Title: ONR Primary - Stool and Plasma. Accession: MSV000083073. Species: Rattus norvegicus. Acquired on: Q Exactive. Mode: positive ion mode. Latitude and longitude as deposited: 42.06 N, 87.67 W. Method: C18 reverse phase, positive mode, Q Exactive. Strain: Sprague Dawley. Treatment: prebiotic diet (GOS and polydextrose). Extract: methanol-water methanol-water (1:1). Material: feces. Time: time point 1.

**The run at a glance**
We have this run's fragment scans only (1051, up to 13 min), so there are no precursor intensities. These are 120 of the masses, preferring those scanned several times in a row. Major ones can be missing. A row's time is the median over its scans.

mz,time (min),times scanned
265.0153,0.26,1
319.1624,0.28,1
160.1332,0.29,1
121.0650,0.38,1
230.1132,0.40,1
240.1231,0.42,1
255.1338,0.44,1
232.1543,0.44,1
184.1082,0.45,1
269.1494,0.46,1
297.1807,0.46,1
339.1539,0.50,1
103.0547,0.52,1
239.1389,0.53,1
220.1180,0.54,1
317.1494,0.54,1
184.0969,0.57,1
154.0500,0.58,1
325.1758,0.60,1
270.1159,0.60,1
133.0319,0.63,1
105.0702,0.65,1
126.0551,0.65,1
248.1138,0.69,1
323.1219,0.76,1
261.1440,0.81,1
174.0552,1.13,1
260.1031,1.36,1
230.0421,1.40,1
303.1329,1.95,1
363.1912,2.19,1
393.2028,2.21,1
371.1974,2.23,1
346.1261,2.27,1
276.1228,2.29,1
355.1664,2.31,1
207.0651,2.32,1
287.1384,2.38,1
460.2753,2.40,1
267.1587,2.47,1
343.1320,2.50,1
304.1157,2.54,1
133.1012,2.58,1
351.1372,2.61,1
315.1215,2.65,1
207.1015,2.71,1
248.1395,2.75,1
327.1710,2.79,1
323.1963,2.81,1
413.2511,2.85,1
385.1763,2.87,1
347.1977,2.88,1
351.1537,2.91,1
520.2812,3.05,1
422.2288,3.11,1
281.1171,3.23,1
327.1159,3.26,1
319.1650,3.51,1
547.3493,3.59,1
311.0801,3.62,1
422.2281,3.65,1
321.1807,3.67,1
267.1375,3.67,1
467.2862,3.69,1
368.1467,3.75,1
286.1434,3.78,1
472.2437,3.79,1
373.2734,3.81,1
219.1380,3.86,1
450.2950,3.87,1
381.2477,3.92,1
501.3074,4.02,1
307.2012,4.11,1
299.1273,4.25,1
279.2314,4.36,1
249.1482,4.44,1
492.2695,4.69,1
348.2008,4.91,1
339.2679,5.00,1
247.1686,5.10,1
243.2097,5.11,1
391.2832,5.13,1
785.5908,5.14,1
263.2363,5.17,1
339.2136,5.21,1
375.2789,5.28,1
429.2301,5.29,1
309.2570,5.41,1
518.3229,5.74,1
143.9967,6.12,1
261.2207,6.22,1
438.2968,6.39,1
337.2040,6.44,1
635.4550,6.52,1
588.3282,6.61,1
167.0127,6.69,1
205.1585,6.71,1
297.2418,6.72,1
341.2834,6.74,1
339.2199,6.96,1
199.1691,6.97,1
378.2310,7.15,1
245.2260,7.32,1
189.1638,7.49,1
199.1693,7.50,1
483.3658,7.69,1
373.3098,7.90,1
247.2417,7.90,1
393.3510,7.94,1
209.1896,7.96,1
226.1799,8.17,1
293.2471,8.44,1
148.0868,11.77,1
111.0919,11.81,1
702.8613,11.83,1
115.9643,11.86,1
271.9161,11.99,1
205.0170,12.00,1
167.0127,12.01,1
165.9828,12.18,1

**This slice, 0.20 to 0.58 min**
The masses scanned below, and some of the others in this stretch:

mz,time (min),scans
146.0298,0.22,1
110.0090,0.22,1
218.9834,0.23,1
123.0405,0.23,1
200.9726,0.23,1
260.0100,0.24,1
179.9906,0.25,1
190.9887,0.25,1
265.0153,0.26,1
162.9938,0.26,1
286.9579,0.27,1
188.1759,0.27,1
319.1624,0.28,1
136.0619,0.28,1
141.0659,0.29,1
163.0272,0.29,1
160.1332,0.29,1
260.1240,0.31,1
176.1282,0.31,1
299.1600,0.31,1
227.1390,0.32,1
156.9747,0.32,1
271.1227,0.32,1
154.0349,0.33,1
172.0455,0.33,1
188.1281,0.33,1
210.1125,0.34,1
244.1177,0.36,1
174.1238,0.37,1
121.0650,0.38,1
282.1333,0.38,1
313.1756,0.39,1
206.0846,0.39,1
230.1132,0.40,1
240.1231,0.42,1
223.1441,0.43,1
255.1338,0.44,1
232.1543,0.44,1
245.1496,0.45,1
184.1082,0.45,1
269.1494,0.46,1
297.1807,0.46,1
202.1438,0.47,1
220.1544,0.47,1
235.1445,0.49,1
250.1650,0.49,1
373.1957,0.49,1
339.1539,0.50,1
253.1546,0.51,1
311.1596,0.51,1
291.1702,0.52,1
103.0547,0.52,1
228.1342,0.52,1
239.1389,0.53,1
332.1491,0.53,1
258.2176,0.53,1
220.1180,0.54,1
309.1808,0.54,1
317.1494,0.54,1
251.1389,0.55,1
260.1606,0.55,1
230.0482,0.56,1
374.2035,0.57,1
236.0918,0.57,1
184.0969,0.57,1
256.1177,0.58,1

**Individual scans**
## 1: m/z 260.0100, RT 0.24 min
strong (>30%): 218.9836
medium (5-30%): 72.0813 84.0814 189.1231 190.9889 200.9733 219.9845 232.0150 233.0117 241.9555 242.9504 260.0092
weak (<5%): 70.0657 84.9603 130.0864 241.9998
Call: Likely iron adduct ion: FeC10H13O3Na+.

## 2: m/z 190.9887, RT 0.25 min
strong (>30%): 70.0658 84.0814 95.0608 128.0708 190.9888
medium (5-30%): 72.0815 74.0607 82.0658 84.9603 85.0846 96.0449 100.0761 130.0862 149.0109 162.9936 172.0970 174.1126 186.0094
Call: Neutral losses: CO to 162.9936.

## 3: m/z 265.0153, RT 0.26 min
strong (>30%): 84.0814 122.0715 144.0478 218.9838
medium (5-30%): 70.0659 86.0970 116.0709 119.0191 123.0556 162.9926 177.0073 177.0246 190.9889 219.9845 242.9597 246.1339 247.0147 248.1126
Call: Unassigned.

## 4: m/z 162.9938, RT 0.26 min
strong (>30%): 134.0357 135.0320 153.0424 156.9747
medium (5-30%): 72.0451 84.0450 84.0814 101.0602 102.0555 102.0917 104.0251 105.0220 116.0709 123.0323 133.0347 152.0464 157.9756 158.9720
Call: Unassigned.

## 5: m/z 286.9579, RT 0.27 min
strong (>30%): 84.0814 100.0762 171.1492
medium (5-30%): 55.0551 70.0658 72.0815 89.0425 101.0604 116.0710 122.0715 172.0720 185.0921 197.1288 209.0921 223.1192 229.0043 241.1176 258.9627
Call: Neutral losses: CO to 258.9627. Fragments with one fitting formula: 84.0814 C5H10N+, 72.0815 C4H10N+, 70.0658 C4H8N+. Possible markers: 84.0814 (lysine or pipecolate immonium), 70.0658 (proline immonium).

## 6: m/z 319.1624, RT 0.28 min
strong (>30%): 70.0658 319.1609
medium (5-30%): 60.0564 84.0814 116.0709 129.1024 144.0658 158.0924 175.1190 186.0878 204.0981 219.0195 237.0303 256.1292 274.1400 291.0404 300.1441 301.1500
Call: Likely formula C12H22N4O6 ([M+H]+, ion C12H23N4O6+).
Peak assignments: m/z 319.1609 C12H23N4O6+ precursor; m/z 301.1500 C12H21N4O5+ loss of H2O; m/z 300.1441 C12H20N4O5+•; m/z 274.1400 C11H20N3O5+ loss of CH3NO; m/z 256.1292 C11H18N3O4+ loss of CH5NO2; m/z 204.0981 C7H14N3O4+; m/z 186.0878 C7H12N3O3+; m/z 175.1190 C6H15N4O2+; m/z 158.0924 C6H12N3O2+; m/z 144.0658 C6H10NO3+; m/z 129.1024 C6H13N2O+; m/z 116.0709 C5H10NO2+; m/z 84.0814 C5H10N+; m/z 70.0658 C4H8N+

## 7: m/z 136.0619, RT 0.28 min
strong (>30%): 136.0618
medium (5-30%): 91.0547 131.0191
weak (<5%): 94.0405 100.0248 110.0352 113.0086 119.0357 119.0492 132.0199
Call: The ion is C5H6N5+.

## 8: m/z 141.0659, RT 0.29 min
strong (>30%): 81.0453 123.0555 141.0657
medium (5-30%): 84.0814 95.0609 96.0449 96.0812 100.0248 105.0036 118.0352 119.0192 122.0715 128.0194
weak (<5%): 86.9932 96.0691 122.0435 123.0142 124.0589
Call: Likely formula C6H8N2O2 ([M+H]+, ion C6H9N2O2+). A better scan would help confirm this.
Peak assignments: m/z 141.0657 C6H9N2O2+ precursor; m/z 123.0555 C6H7N2O+ loss of H2O; m/z 96.0449 C5H6NO+ loss of CH3NO; m/z 95.0609 C5H7N2+ loss of CH2O2; m/z 81.0453 C4H5N2+ loss of C2H4O2
Possible structures for C6H8N2O2 [M+H]+ (probability): imidazole propionate, O=C(O)CCc1c[nH]cn1: 44%; 2-(1,2-dihydropyrazin-2-yl)acetic acid, O=C(O)CC1C=NC=CN1: 5%; other: 51%

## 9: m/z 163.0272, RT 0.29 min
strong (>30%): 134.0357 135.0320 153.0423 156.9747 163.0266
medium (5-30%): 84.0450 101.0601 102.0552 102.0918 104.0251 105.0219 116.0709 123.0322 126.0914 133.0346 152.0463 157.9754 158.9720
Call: Neutral losses: CO to 135.0320. Fragments with one fitting formula: 102.0552 C4H8NO2+, 84.0450 C4H6NO+. Possible markers: 84.0450 (glutamate or glutamine fragment).

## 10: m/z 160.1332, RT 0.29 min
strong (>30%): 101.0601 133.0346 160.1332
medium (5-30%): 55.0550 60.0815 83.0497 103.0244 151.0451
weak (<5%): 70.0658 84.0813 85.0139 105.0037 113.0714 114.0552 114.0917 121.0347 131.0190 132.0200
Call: The ion is C8H18NO2+. A better scan would help confirm this.
Peak assignments: m/z 160.1332 C8H18NO2+ precursor; m/z 101.0601 C5H9O2+ loss of C3H9N; m/z 83.0497 C5H7O+; m/z 70.0658 C4H8N+ loss of C4H10O2; m/z 60.0815 C3H10N+; m/z 55.0550 C4H7+

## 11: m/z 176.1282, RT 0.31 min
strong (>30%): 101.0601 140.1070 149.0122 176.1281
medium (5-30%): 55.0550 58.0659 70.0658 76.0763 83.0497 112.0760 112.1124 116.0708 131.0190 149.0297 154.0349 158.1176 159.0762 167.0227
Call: [M+H]+ of C8H17NO3; best candidate, uncertain: 5-(2-hydroxypropylamino)pentanoic acid, CC(O)CNCCCCC(=O)O.
Peak assignments: m/z 176.1281 C8H18NO3+ precursor; m/z 158.1176 C8H16NO2+ loss of H2O; m/z 140.1070 C8H14NO+ loss of 2 H2O; m/z 116.0708 C5H10NO2+ loss of C3H8O; m/z 112.1124 C7H14N+ loss of CH2O2 + H2O; m/z 112.0760 C6H10NO+; m/z 101.0601 C5H9O2+ loss of C3H9NO; m/z 83.0497 C5H7O+; m/z 76.0763 C3H10NO+; m/z 70.0658 C4H8N+; m/z 58.0659 C3H8N+; m/z 55.0550 C4H7+
Possible structures for C8H17NO3 [M+H]+ (probability): 5-(2-hydroxypropylamino)pentanoic acid, CC(O)CNCCCCC(=O)O: 60%; 5-(3-hydroxypropylamino)pentanoic acid, O=C(O)CCCCNCCCO: 9%; other: 31%

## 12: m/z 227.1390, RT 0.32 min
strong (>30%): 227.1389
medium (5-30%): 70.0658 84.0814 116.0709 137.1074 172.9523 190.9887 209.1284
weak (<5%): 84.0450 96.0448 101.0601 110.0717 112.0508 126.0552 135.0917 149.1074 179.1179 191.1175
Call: Likely formula C11H18N2O3 ([M+H]+, ion C11H19N2O3+). A better scan would help confirm this.
Peak assignments: m/z 227.1389 C11H19N2O3+ precursor; m/z 209.1284 C11H17N2O2+ loss of H2O; m/z 191.1175 C11H15N2O+ loss of 2 H2O; m/z 179.1179 C10H15N2O+ loss of CH4O2; m/z 149.1074 C9H13N2+ loss of C2H6O3; m/z 137.1074 C8H13N2+ loss of C3H6O3; m/z 135.0917 C8H11N2+ loss of C3H8O3; m/z 126.0552 C6H8NO2+; m/z 116.0709 C5H10NO2+; m/z 101.0601 C5H9O2+; m/z 96.0448 C5H6NO+; m/z 84.0814 C5H10N+; m/z 84.0450 C4H6NO+; m/z 70.0658 C4H8N+

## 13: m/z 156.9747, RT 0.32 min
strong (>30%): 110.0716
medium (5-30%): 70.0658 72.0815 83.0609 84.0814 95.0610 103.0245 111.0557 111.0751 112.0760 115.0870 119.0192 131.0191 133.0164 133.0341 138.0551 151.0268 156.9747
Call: Unassigned.

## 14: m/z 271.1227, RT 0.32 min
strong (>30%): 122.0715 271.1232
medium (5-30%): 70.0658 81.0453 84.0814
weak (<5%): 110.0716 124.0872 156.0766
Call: Fragments with one fitting formula: 122.0715 C6H8N3+, 84.0814 C5H10N+, 81.0453 C4H5N2+, 70.0658 C4H8N+.

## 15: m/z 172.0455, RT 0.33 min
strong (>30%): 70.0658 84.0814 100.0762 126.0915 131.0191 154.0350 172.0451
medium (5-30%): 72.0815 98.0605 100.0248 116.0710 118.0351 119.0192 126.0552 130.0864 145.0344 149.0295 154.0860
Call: Neutral losses: H2O to 154.0350, HCN to 145.0344.

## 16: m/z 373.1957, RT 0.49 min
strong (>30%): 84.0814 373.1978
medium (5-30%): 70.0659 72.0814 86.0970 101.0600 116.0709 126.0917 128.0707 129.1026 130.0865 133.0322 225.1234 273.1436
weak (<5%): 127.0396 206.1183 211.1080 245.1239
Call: Ion formula probably C17H29N2O7+. Another ion of the same compound would help confirm this.
Peak assignments: m/z 373.1978 C17H29N2O7+ precursor; m/z 273.1436 C12H21N2O5+; m/z 225.1234 C11H17N2O3+; m/z 211.1080 C10H15N2O3+; m/z 206.1183 C12H16NO2+; m/z 130.0865 C6H12NO2+; m/z 129.1026 C6H13N2O+; m/z 128.0707 C6H10NO2+; m/z 127.0396 C6H7O3+; m/z 126.0917 C7H12NO+; m/z 116.0709 C5H10NO2+; m/z 101.0600 C5H9O2+; m/z 86.0970 C5H12N+; m/z 84.0814 C5H10N+; m/z 72.0814 C4H10N+; m/z 70.0659 C4H8N+

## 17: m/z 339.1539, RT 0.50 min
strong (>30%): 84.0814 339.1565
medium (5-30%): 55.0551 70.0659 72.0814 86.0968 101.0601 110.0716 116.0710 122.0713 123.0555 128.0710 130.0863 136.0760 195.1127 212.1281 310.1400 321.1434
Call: Ion formula probably C16H23N2O6+. A better scan would help confirm this.
Peak assignments: m/z 339.1565 C16H23N2O6+ precursor; m/z 212.1281 C11H18NO3+; m/z 195.1127 C10H15N2O2+; m/z 136.0760 C8H10NO+; m/z 130.0863 C6H12NO2+; m/z 128.0710 C6H10NO2+; m/z 123.0555 C6H7N2O+; m/z 116.0710 C5H10NO2+; m/z 101.0601 C5H9O2+; m/z 86.0968 C5H12N+; m/z 84.0814 C5H10N+; m/z 72.0814 C4H10N+; m/z 70.0659 C4H8N+; m/z 55.0551 C4H7+

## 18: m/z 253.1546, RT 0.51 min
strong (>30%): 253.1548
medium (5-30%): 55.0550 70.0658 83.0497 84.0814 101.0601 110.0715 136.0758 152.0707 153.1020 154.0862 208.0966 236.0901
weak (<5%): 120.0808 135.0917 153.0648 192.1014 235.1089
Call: Ion formula probably C13H21N2O3+. A better scan would help confirm this.
Peak assignments: m/z 253.1548 C13H21N2O3+ precursor; m/z 208.0966 C11H14NO3+ loss of C2H7N; m/z 192.1014 C11H14NO2+ loss of C2H7NO; m/z 154.0862 C8H12NO2+ loss of C5H9NO; m/z 153.1020 C8H13N2O+; m/z 152.0707 C8H10NO2+; m/z 136.0758 C8H10NO+; m/z 135.0917 C8H11N2+; m/z 120.0808 C8H10N+; m/z 101.0601 C5H9O2+; m/z 84.0814 C5H10N+; m/z 83.0497 C5H7O+; m/z 70.0658 C4H8N+; m/z 55.0550 C4H7+

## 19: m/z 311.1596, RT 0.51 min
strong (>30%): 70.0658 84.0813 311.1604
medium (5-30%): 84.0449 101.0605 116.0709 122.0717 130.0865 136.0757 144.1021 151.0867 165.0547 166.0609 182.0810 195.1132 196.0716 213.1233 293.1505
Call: Likely formula C15H22N2O5 ([M+H]+, ion C15H23N2O5+).
Peak assignments: m/z 311.1604 C15H23N2O5+ precursor; m/z 293.1505 C15H21N2O4+ loss of H2O; m/z 213.1233 C10H17N2O3+ loss of C5H6O2; m/z 195.1132 C10H15N2O2+; m/z 182.0810 C9H12NO3+; m/z 165.0547 C9H9O3+; m/z 151.0867 C8H11N2O+; m/z 144.1021 C7H14NO2+; m/z 136.0757 C8H10NO+; m/z 130.0865 C6H12NO2+; m/z 116.0709 C5H10NO2+; m/z 101.0605 C5H9O2+; m/z 84.0813 C5H10N+; m/z 84.0449 C4H6NO+; m/z 70.0658 C4H8N+
Possible structures for C15H22N2O5 [M+H]+ (probability): NCCCCC(NC(Cc1ccc(O)cc1)C(=O)O)C(=O)O: 11%; other: 89%

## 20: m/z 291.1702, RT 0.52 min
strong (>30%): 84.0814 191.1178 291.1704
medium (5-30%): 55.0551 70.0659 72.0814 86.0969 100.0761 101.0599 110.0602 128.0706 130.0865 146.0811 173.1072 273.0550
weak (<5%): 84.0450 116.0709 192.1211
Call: Ion formula probably C16H23N2O3+.
Peak assignments: m/z 291.1704 C16H23N2O3+ precursor; m/z 191.1178 C11H15N2O+; m/z 173.1072 C11H13N2+; m/z 146.0811 C6H12NO3+; m/z 130.0865 C6H12NO2+; m/z 128.0706 C6H10NO2+; m/z 116.0709 C5H10NO2+; m/z 110.0602 C6H8NO+; m/z 101.0599 C5H9O2+; m/z 100.0761 C5H10NO+; m/z 86.0969 C5H12N+; m/z 84.0814 C5H10N+; m/z 84.0450 C4H6NO+; m/z 72.0814 C4H10N+; m/z 70.0659 C4H8N+; m/z 55.0551 C4H7+

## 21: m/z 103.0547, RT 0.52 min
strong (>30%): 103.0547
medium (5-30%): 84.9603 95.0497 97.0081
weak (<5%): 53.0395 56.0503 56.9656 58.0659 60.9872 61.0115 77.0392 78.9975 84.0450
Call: Fragments with one fitting formula: 77.0392 C6H5+.

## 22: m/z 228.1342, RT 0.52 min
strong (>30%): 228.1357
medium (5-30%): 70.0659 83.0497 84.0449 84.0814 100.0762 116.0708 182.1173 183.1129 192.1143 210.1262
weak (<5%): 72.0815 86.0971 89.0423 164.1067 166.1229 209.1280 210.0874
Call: Ion formula probably C10H18N3O3+. Another ion of the same compound would help confirm this.
Peak assignments: m/z 228.1357 C10H18N3O3+ precursor; m/z 192.1143 C10H14N3O+ loss of 2 H2O; m/z 183.1129 C9H15N2O2+ loss of CH3NO; m/z 116.0708 C5H10NO2+; m/z 100.0762 C5H10NO+; m/z 86.0971 C5H12N+; m/z 84.0814 C5H10N+; m/z 84.0449 C4H6NO+; m/z 83.0497 C5H7O+; m/z 72.0815 C4H10N+; m/z 70.0659 C4H8N+

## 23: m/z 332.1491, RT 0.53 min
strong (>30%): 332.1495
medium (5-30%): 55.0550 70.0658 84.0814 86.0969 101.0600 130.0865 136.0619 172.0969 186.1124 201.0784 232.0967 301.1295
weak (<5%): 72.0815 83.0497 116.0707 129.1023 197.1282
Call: Ion formula probably C18H22NO5+.
Peak assignments: m/z 332.1495 C18H22NO5+ precursor; m/z 232.0967 C13H14NO3+; m/z 201.0784 C12H11NO2+•; m/z 186.1124 C9H16NO3+; m/z 172.0969 C8H14NO3+; m/z 130.0865 C6H12NO2+; m/z 116.0707 C5H10NO2+; m/z 101.0600 C5H9O2+; m/z 86.0969 C5H12N+; m/z 84.0814 C5H10N+; m/z 83.0497 C5H7O+; m/z 72.0815 C4H10N+; m/z 70.0658 C4H8N+; m/z 55.0550 C4H7+

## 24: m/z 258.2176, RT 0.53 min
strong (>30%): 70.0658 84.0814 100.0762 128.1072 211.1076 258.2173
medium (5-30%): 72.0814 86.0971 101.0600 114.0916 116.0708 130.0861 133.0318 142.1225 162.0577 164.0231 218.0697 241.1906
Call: Ion formula probably C13H28N3O2+.
Peak assignments: m/z 258.2173 C13H28N3O2+ precursor; m/z 241.1906 C13H25N2O2+ loss of NH3; m/z 142.1225 C8H16NO+; m/z 130.0861 C6H12NO2+; m/z 128.1072 C7H14NO+; m/z 116.0708 C5H10NO2+; m/z 114.0916 C6H12NO+; m/z 101.0600 C5H9O2+; m/z 100.0762 C5H10NO+; m/z 86.0971 C5H12N+; m/z 84.0814 C5H10N+; m/z 72.0814 C4H10N+; m/z 70.0658 C4H8N+

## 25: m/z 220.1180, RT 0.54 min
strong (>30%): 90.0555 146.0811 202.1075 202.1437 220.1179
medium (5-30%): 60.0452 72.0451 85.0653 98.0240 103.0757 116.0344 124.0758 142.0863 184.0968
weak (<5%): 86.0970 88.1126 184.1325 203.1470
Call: [M+H]+ of C9H17NO5, probably pantothenic acid, CC(C)(CO)C(O)C(=O)NCCC(=O)O.
Peak assignments: m/z 220.1179 C9H18NO5+ precursor; m/z 202.1075 C9H16NO4+ loss of H2O; m/z 184.0968 C9H14NO3+ loss of 2 H2O; m/z 146.0811 C6H12NO3+ (*NC(=O)C(O)C(C)(C)CO); m/z 142.0863 C7H12NO2+ loss of C2H6O3; m/z 124.0758 C7H10NO+; m/z 116.0344 C4H6NO3+ (*C(=O)NCCC(=O)O); m/z 103.0757 C5H11O2+ (*C(O)C(C)(C)CO); m/z 98.0240 C4H4NO2+; m/z 90.0555 C3H8NO2+; m/z 88.1126 C5H14N+; m/z 86.0970 C5H12N+; m/z 85.0653 C5H9O+; m/z 72.0451 C3H6NO+; m/z 60.0452 C2H6NO+
Possible structures for C9H17NO5 [M+H]+ (probability): pantothenic acid, CC(C)(CO)C(O)C(=O)NCCC(=O)O: 85%; other: 15%

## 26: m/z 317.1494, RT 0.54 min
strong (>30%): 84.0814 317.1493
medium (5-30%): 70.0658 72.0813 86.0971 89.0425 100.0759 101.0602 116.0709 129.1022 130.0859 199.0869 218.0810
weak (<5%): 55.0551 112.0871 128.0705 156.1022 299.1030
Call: Candidate ion formulas, none certain: C17H21N2O4+ 0.62. The first would be C17H20N2O4 as [M+H]+. Under C17H21N2O4+: assigned ions: 218.0810 C12H12NO3+, 199.0869 C12H11N2O+, 156.1022 C8H14NO2+, 130.0859 C6H12NO2+, 129.1022 C6H13N2O+, 128.0705 C6H10NO2+, 116.0709 C5H10NO2+, 101.0602 C5H9O2+, 100.0759 C5H10NO+, 86.0971 C5H12N+, 84.0814 C5H10N+, 72.0813 C4H10N+, 70.0658 C4H8N+, 55.0551 C4H7+.

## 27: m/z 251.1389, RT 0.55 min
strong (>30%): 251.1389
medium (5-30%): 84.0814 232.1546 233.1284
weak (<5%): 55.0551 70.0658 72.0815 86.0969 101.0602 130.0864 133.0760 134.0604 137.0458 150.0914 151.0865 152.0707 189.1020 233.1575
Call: Ion formula probably C13H19N2O3+. Another ion of the same compound would help confirm this.
Peak assignments: m/z 251.1389 C13H19N2O3+ precursor; m/z 233.1284 C13H17N2O2+ loss of H2O; m/z 189.1020 C11H13N2O+ loss of C2H6O2; m/z 152.0707 C8H10NO2+ loss of C5H9NO; m/z 151.0865 C8H11N2O+; m/z 150.0914 C9H12NO+; m/z 134.0604 C8H8NO+; m/z 133.0760 C8H9N2+; m/z 130.0864 C6H12NO2+; m/z 101.0602 C5H9O2+; m/z 86.0969 C5H12N+; m/z 84.0814 C5H10N+; m/z 72.0815 C4H10N+; m/z 70.0658 C4H8N+; m/z 55.0551 C4H7+

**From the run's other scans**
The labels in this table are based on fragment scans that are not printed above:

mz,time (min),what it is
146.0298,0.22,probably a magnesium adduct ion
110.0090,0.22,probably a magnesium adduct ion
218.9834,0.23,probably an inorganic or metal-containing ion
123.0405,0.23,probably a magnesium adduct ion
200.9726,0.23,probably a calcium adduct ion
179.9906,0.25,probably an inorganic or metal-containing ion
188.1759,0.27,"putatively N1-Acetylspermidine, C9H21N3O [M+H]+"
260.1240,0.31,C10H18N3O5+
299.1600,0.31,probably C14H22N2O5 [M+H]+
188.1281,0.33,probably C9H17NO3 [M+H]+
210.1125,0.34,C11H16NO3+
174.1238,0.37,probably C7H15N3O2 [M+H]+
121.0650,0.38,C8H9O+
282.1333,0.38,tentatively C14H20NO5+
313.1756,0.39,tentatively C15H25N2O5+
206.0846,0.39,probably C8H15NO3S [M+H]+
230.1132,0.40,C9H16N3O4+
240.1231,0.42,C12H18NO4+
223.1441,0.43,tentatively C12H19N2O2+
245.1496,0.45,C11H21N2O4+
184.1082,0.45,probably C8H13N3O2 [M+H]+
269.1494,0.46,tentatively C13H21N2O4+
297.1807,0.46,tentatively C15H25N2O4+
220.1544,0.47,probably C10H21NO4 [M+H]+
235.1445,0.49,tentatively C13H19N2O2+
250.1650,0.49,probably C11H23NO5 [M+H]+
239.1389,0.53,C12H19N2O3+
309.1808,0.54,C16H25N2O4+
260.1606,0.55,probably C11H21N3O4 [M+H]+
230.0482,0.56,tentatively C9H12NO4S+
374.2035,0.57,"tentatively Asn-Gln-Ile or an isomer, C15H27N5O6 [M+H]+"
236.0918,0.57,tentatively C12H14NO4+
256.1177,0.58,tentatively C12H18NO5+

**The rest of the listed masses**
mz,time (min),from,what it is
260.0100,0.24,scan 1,probably an iron adduct ion
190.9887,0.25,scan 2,unassigned
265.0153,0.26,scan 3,unassigned
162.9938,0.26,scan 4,unassigned
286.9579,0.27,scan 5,unassigned
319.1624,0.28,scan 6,probably C12H22N4O6 [M+H]+
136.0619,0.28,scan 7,probably C5H6N5+
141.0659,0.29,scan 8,probably C6H8N2O2 [M+H]+
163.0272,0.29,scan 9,unassigned
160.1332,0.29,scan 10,probably C8H18NO2+
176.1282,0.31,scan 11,"tentatively 5-(2-hydroxypropylamino)pentanoic acid, C8H17NO3 [M+H]+"
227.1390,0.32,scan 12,probably C11H18N2O3 [M+H]+
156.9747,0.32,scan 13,unassigned
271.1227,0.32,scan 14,unassigned
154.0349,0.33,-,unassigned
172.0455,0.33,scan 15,unassigned
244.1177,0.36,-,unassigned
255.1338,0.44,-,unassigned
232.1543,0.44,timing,probably [M+H-H2O]+ of the molecule that gives 250.1650 (C11H23NO5)
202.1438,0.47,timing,probably [M+H-H2O]+ of the molecule that gives 220.1544 (C10H21NO4)
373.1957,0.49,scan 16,tentatively C17H29N2O7+
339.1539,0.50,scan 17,tentatively C16H23N2O6+
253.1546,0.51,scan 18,tentatively C13H21N2O3+
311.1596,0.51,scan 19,probably C15H22N2O5 [M+H]+
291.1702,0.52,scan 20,tentatively C16H23N2O3+
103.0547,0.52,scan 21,unassigned
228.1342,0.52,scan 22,tentatively C10H18N3O3+
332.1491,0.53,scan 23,tentatively C18H22NO5+
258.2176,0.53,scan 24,tentatively C13H28N3O2+
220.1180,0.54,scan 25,"likely pantothenic acid, C9H17NO5 [M+H]+"
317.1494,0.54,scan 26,unassigned
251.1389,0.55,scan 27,tentatively C13H19N2O3+
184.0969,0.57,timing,probably [M+H-2H2O]+ of the molecule that gives 220.1180 (likely pantothenic acid)

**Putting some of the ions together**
- At 0.47 min, 2 masses probably come from one molecule, C10H21NO4: 220.1544 [M+H]+ and 202.1438 [M+H-H2O]+.
- At 0.49 min, 2 masses probably come from one molecule, C11H23NO5: 250.1650 [M+H]+ and 232.1543 [M+H-H2O]+.
- At 0.54 min, 2 masses probably come from one molecule, likely pantothenic acid (C9H17NO5): 220.1180 [M+H]+ and 184.0969 [M+H-2H2O]+.